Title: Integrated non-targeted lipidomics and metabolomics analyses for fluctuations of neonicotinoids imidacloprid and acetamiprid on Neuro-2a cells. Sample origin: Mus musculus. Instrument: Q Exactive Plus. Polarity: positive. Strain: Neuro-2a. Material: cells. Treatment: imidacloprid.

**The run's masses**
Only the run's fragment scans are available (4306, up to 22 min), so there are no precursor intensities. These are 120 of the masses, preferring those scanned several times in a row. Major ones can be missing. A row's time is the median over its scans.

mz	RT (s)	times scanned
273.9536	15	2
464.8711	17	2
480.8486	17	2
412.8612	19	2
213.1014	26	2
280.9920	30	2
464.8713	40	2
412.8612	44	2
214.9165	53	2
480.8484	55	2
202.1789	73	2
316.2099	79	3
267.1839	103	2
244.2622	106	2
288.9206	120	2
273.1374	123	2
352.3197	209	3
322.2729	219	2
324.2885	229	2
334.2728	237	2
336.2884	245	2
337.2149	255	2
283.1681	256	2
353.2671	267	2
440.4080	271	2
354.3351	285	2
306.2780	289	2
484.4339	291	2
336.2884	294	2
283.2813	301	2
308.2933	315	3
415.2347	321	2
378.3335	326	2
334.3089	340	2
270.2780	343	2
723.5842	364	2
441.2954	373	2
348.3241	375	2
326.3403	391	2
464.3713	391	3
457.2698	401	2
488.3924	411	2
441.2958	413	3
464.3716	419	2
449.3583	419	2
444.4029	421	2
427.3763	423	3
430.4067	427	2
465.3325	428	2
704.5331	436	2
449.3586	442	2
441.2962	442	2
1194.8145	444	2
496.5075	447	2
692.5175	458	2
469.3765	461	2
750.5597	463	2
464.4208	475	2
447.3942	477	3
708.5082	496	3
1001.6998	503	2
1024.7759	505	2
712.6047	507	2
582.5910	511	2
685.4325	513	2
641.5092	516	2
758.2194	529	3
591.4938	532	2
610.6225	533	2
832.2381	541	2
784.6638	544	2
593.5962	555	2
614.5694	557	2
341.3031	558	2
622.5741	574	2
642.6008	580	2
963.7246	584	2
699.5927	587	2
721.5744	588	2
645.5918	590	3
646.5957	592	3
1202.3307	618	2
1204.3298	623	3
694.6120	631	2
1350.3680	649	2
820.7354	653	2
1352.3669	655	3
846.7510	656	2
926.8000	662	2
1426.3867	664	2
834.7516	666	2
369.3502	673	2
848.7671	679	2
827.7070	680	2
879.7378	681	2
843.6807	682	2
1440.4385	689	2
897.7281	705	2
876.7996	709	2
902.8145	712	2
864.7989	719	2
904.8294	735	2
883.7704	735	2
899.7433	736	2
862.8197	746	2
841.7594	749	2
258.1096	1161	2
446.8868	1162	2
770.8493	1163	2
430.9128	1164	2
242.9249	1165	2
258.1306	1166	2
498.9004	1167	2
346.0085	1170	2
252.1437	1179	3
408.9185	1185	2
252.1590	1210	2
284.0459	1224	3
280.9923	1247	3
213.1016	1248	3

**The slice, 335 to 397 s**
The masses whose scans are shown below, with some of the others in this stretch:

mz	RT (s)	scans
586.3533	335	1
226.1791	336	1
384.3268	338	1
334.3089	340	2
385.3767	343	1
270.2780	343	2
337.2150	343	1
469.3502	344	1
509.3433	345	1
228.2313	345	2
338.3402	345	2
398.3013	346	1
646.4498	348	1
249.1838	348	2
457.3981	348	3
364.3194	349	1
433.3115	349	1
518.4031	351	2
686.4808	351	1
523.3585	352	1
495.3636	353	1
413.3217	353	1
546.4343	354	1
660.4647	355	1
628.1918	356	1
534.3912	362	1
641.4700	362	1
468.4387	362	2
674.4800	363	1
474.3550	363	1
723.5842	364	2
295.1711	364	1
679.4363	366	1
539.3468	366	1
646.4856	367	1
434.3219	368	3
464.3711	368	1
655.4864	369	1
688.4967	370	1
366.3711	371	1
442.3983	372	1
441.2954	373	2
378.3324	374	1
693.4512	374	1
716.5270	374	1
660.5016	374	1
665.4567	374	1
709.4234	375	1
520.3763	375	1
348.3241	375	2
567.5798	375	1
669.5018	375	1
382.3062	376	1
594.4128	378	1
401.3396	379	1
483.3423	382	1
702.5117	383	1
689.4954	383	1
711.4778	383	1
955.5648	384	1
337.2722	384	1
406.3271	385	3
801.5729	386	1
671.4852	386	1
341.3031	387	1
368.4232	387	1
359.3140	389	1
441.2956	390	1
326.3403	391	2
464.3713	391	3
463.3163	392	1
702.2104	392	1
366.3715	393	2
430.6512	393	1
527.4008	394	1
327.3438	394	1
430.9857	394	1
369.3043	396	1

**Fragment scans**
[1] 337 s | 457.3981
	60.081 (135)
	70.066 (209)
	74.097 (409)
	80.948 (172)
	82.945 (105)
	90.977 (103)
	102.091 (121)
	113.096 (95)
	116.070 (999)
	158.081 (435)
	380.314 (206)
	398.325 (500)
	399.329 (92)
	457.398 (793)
Precursor loses C3H9N to 398.325. By mass alone: 116.070 C5H10NO2+, 102.091 C5H12NO+, 74.097 C4H12N+, 70.066 C4H8N+, 60.081 C3H10N+. Often a marker: 70.066 (proline immonium); isomers are possible. Formula candidates: C26H53N2O4+ 0.34.

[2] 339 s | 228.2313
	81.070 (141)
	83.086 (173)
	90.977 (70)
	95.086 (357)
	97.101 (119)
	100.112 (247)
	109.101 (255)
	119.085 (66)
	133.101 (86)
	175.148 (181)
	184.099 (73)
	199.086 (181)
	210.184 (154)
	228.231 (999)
C14H30NO+; most likely C14H29NO as [M+H]+. No structure assigned.
Chance of each structure for C14H29NO [M+H]+: 2-aminotetradec-3-en-1-ol, CCCCCCCCCCC=CC(N)CO, p=26%; other, p=74%
Peak assignments: 81.070 C6H9+; 83.086 C6H11+; 95.086 C7H11+; 97.101 C7H13+; 100.112 C6H14N+; 109.101 C8H13+; 228.231 precursor

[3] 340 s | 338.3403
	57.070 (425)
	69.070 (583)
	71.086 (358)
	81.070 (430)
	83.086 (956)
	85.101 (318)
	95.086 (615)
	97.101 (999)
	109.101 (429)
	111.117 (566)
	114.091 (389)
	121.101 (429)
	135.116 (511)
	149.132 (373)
Ion formula C22H44NO+; adduct and structure open. Class: Fatty Acyls.
Peak assignments: 57.070 C4H9+; 69.070 C5H9+; 71.086 C5H11+; 81.070 C6H9+; 83.086 C6H11+; 85.101 C6H13+; 95.086 C7H11+; 97.101 C7H13+; 109.101 C8H13+; 111.117 C8H15+; 114.091 C6H12NO+; 135.116 C10H15+; 149.132 C11H17+

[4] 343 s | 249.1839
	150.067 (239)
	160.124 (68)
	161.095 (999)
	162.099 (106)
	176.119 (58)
Ion formula C16H25O2+; adduct and structure open.
Peak assignments: 150.067 C9H10O2+•; 161.095 C11H13O+ loss of C5H12O

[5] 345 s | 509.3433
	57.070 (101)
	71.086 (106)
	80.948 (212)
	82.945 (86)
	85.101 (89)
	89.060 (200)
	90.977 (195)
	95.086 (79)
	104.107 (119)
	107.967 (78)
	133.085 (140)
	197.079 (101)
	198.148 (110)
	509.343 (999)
By mass alone: 104.107 C5H14NO+, 95.086 C7H11+, 89.060 C4H9O2+, 85.101 C6H13+, 71.086 C5H11+, 57.070 C4H9+. Often a marker: 104.107 (choline), 89.060 (polyethylene glycol unit); isomers are possible.

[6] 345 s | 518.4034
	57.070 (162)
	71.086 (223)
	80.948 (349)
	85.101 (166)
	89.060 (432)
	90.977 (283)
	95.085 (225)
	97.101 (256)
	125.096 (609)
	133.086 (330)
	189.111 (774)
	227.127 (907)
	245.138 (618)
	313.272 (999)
Ion formula probably C28H56NO7+.
Peak assignments: 57.070 C4H9+; 71.086 C5H11+; 85.101 C6H13+; 95.085 C7H11+; 97.101 C7H13+; 125.096 C8H13O+; 189.111 C9H17O4+; 227.127 C12H19O4+; 245.138 C12H21O5+; 313.272 C19H37O3+

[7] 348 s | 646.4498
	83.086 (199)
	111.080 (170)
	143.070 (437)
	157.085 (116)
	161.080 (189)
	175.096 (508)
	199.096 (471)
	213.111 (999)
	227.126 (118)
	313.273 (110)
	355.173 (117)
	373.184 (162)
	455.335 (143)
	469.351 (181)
Ion formula probably C34H64NO10+.
Peak assignments: 83.086 C6H11+; 111.080 C7H11O+; 143.070 C7H11O3+; 157.085 C8H13O3+; 161.080 C7H13O4+; 175.096 C8H15O4+; 199.096 C10H15O4+; 213.111 C11H17O4+; 227.126 C12H19O4+; 313.273 C19H37O3+; 355.173 C18H27O7+; 373.184 C18H29O8+; 455.335 C26H47O6+; 469.351 C27H49O6+

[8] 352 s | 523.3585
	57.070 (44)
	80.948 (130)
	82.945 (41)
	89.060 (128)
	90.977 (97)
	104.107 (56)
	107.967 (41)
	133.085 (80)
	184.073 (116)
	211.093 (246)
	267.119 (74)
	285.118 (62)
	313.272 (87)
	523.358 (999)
By mass alone: 104.107 C5H14NO+, 89.060 C4H9O2+, 57.070 C4H9+. Often a marker: 104.107 (choline), 89.060 (polyethylene glycol unit); isomers are possible.

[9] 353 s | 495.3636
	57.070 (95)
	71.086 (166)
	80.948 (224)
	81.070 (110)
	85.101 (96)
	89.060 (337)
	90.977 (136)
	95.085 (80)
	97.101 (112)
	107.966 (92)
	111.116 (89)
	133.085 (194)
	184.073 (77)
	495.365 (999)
By mass alone: 111.116 C8H15+, 97.101 C7H13+, 95.085 C7H11+, 89.060 C4H9O2+, 85.101 C6H13+, 81.070 C6H9+, 71.086 C5H11+, 57.070 C4H9+. Often a marker: 89.060 (polyethylene glycol unit); isomers are possible.

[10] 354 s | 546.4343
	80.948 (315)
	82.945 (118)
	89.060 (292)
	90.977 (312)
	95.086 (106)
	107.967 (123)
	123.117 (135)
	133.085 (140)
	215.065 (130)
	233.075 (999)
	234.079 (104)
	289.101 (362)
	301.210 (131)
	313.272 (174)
By mass alone: 95.086 C7H11+, 89.060 C4H9O2+. Often a marker: 89.060 (polyethylene glycol unit); isomers are possible.

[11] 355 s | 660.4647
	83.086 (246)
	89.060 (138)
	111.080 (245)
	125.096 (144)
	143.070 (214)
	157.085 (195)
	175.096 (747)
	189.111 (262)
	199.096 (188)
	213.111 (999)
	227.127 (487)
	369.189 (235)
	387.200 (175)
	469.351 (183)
Ion formula probably C35H66NO10+.
Peak assignments: 83.086 C6H11+; 111.080 C7H11O+; 125.096 C8H13O+; 143.070 C7H11O3+; 157.085 C8H13O3+; 175.096 C8H15O4+; 189.111 C9H17O4+; 199.096 C10H15O4+; 213.111 C11H17O4+; 227.127 C12H19O4+; 387.200 C19H31O8+; 469.351 C27H49O6+

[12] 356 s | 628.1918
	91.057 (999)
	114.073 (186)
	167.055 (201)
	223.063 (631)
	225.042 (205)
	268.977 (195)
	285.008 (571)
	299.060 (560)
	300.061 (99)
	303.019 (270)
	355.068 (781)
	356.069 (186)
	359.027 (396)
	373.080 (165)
Likely siloxane background ion.

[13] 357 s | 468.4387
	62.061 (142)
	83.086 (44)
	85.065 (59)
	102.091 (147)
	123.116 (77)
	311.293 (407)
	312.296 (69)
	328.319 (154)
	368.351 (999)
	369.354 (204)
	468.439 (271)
Likely CCCCCCCCCCCCCCCCCC(=O)OCCN1C(C)(C)CC(O)CC1(C)C or a close isomer (C29H57NO3, [M+H]+).
Peak assignments: 62.061 C2H8NO+; 83.086 C6H11+; 85.065 C5H9O+; 102.091 C5H12NO+; 311.293 C20H39O2+; 328.319 C20H42NO2+; 368.351 C23H46NO2+; 468.439 precursor

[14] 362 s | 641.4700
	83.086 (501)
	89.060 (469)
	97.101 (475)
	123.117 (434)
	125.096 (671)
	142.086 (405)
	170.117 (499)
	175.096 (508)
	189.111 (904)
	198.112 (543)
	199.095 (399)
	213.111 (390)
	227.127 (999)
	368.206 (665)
By mass alone: 97.101 C7H13+, 89.060 C4H9O2+, 83.086 C6H11+. Often a marker: 89.060 (polyethylene glycol unit); isomers are possible. Formula candidates: C35H65N2O8+ 0.26.

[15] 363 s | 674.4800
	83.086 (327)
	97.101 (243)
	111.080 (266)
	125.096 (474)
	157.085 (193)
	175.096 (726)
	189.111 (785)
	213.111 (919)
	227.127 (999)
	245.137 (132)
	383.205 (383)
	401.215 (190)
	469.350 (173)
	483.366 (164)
Ion formula probably C36H68NO10+.
Peak assignments: 83.086 C6H11+; 97.101 C7H13+; 111.080 C7H11O+; 125.096 C8H13O+; 157.085 C8H13O3+; 175.096 C8H15O4+; 189.111 C9H17O4+; 213.111 C11H17O4+; 227.127 C12H19O4+; 245.137 C12H21O5+; 401.215 C20H33O8+; 469.350 C27H49O6+; 483.366 C28H51O6+

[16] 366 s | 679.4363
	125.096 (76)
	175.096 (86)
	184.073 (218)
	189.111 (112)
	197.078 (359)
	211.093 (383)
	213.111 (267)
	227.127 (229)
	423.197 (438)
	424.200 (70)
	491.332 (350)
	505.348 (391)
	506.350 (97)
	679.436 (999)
Not annotated.

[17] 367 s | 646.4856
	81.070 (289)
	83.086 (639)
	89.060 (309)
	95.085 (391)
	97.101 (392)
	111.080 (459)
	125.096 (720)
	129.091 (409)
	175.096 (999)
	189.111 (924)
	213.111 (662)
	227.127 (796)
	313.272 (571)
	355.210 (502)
Ion formula probably C35H68NO9+.
Peak assignments: 81.070 C6H9+; 83.086 C6H11+; 95.085 C7H11+; 97.101 C7H13+; 111.080 C7H11O+; 125.096 C8H13O+; 129.091 C7H13O2+; 175.096 C8H15O4+; 189.111 C9H17O4+; 213.111 C11H17O4+; 227.127 C12H19O4+; 313.272 C19H37O3+; 355.210 C19H31O6+

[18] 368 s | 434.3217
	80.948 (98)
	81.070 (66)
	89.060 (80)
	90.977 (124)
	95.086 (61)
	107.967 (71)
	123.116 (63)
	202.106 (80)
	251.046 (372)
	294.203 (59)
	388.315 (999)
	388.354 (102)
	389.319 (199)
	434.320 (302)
By mass alone: 95.086 C7H11+, 89.060 C4H9O2+, 81.070 C6H9+.

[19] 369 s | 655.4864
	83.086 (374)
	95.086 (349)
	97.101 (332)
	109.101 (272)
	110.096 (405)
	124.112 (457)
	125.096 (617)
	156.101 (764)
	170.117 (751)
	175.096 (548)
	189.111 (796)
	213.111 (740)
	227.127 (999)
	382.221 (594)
By mass alone: 124.112 C8H14N+, 110.096 C7H12N+, 109.101 C8H13+, 97.101 C7H13+, 95.086 C7H11+, 83.086 C6H11+. Formula candidates: C36H67N2O8+ 0.20.

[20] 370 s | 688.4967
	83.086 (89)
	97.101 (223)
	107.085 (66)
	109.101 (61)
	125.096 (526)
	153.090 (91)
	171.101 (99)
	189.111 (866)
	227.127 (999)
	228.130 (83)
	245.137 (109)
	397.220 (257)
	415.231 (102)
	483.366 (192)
Ion formula probably C37H70NO10+.
Peak assignments: 83.086 C6H11+; 97.101 C7H13+; 107.085 C8H11+; 109.101 C8H13+; 125.096 C8H13O+; 153.090 C9H13O2+; 171.101 C9H15O3+; 189.111 C9H17O4+; 227.127 C12H19O4+; 245.137 C12H21O5+; 415.231 C21H35O8+; 483.366 C28H51O6+

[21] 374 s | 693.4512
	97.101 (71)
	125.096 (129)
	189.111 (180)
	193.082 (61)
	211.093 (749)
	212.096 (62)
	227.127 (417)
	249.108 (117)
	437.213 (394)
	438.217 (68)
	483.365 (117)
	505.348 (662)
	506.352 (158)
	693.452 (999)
Ion formula probably C37H66NaO10+.
Peak assignments: 97.101 C7H13+; 125.096 C8H13O+; 189.111 C9H17O4+; 211.093 C9H16NaO4+; 227.127 C12H19O4+; 437.213 C21H34NaO8+; 505.348 C28H50NaO6+; 693.452 precursor

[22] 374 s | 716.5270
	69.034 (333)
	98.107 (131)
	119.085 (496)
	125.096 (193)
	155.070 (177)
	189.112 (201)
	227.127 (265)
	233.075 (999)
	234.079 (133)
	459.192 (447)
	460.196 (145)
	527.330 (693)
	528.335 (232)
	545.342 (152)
By mass alone: 119.085 C9H11+, 69.034 C4H5O+.

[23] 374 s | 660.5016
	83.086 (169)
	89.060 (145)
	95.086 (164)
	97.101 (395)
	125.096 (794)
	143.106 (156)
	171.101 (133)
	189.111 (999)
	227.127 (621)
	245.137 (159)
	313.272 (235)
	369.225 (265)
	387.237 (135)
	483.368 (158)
Ion formula probably C36H70NO9+.
Peak assignments: 83.086 C6H11+; 95.086 C7H11+; 97.101 C7H13+; 125.096 C8H13O+; 143.106 C8H15O2+; 171.101 C9H15O3+; 189.111 C9H17O4+; 227.127 C12H19O4+; 245.137 C12H21O5+; 313.272 C19H37O3+; 387.237 C20H35O7+; 483.368 C28H51O6+

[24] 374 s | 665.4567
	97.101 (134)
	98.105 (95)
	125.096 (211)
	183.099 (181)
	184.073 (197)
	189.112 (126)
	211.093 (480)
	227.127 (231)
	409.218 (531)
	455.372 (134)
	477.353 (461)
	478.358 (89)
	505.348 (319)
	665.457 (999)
By mass alone: 97.101 C7H13+.

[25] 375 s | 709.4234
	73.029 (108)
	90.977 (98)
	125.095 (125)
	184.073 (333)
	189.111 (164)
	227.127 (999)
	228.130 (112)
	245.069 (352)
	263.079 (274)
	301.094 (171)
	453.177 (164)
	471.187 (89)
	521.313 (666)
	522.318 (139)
By mass alone: 73.029 C3H5O2+. Formula candidates: C37H61N2O11+ 0.08.

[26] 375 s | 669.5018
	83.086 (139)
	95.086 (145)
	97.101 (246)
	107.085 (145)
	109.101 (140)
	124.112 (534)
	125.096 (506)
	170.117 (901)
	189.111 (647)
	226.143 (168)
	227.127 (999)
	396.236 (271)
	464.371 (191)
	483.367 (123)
By mass alone: 124.112 C8H14N+, 109.101 C8H13+, 107.085 C8H11+, 97.101 C7H13+, 95.086 C7H11+, 83.086 C6H11+. Formula candidates: C37H69N2O8+ 0.36.

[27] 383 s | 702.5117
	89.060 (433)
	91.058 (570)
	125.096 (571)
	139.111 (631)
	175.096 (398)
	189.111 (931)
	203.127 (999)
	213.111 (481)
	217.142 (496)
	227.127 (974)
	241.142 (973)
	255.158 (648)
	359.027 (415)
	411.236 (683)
By mass alone: 89.060 C4H9O2+. Often a marker: 89.060 (polyethylene glycol unit); isomers are possible.

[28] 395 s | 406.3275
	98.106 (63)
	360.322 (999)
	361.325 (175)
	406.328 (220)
Ion formula probably C23H45NNaO3+.
Chance of each structure for C23H45NO3 [M+Na]+: Serinolamide A, CCCCCCCCCCCCCC=CCCC(=O)N(C)C(CO)COC, p=26%; other, p=74%
Peak assignments: 360.322 C22H43NNaO+ loss of CH2O2; 406.328 precursor

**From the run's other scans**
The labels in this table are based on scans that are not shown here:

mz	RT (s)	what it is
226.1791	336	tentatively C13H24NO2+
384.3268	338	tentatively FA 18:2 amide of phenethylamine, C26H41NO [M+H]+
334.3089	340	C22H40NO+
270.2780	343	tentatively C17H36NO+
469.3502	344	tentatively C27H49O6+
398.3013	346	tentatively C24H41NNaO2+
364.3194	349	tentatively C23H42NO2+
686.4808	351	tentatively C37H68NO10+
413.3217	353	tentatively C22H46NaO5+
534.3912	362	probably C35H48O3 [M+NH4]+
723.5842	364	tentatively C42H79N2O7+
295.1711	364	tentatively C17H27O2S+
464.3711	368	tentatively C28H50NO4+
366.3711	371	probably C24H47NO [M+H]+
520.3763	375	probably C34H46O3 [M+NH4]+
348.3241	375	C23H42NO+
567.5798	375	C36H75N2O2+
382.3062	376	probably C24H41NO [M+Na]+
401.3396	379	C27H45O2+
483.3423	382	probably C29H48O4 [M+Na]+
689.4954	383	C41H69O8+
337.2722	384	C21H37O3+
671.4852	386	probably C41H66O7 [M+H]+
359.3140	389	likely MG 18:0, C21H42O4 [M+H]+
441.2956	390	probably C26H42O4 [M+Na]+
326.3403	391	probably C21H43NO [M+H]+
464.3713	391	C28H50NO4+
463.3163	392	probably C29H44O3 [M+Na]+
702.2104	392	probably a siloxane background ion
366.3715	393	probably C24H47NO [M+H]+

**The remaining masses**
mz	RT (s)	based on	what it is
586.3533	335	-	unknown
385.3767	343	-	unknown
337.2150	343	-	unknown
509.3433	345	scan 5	unknown
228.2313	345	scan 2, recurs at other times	probably C14H29NO [M+H]+ (perhaps background, or a peak's tail)
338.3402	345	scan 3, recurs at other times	C22H44NO+ (perhaps background, or a peak's tail)
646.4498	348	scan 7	tentatively C34H64NO10+
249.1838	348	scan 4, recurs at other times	C16H25O2+ (perhaps background, or a peak's tail)
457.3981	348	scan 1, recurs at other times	unknown (perhaps background, or a peak's tail)
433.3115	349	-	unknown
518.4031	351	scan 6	tentatively C28H56NO7+
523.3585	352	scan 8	unknown
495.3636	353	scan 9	unknown
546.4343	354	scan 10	unknown
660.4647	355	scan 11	tentatively C35H66NO10+
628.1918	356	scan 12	probably a siloxane background ion
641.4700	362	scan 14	unknown
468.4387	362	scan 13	likely CCCCCCCCCCCCCCCCCC(=O)OCCN1C(C)(C)CC(O)CC1(C)C or an isomer, C29H57NO3 [M+H]+, usually a lab contaminant
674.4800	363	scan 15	tentatively C36H68NO10+
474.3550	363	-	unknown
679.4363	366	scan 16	unknown
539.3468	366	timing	probably [M+Na]+ of the molecule that gives 534.3912 (C35H48O3)
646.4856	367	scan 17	tentatively C35H68NO9+
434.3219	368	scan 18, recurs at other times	unknown (perhaps background, or a peak's tail)
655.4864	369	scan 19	unknown
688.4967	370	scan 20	tentatively C37H70NO10+
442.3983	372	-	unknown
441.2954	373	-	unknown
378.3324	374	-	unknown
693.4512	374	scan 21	tentatively C37H66NaO10+
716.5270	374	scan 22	unknown
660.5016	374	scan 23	tentatively C36H70NO9+
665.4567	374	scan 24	unknown
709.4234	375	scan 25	unknown
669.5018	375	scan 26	unknown
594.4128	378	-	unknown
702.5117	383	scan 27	unknown
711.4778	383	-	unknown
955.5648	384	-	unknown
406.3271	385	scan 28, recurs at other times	tentatively C23H45NNaO3+ (perhaps background, or a peak's tail)
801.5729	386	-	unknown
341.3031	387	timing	probably [M+H-H2O]+ of the molecule that gives 359.3140 (likely MG 18:0)
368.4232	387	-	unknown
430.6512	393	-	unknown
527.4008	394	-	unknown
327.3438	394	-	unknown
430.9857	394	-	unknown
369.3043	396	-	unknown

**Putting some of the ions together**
- At 362 s, 2 masses probably come from one molecule, C35H48O3: 534.3912 [M+NH4]+ and 539.3468 [M+Na]+.
- At 389 s, 2 masses probably come from one molecule, likely MG 18:0 (C21H42O4): 359.3140 [M+H]+ and 341.3031 [M+H-H2O]+.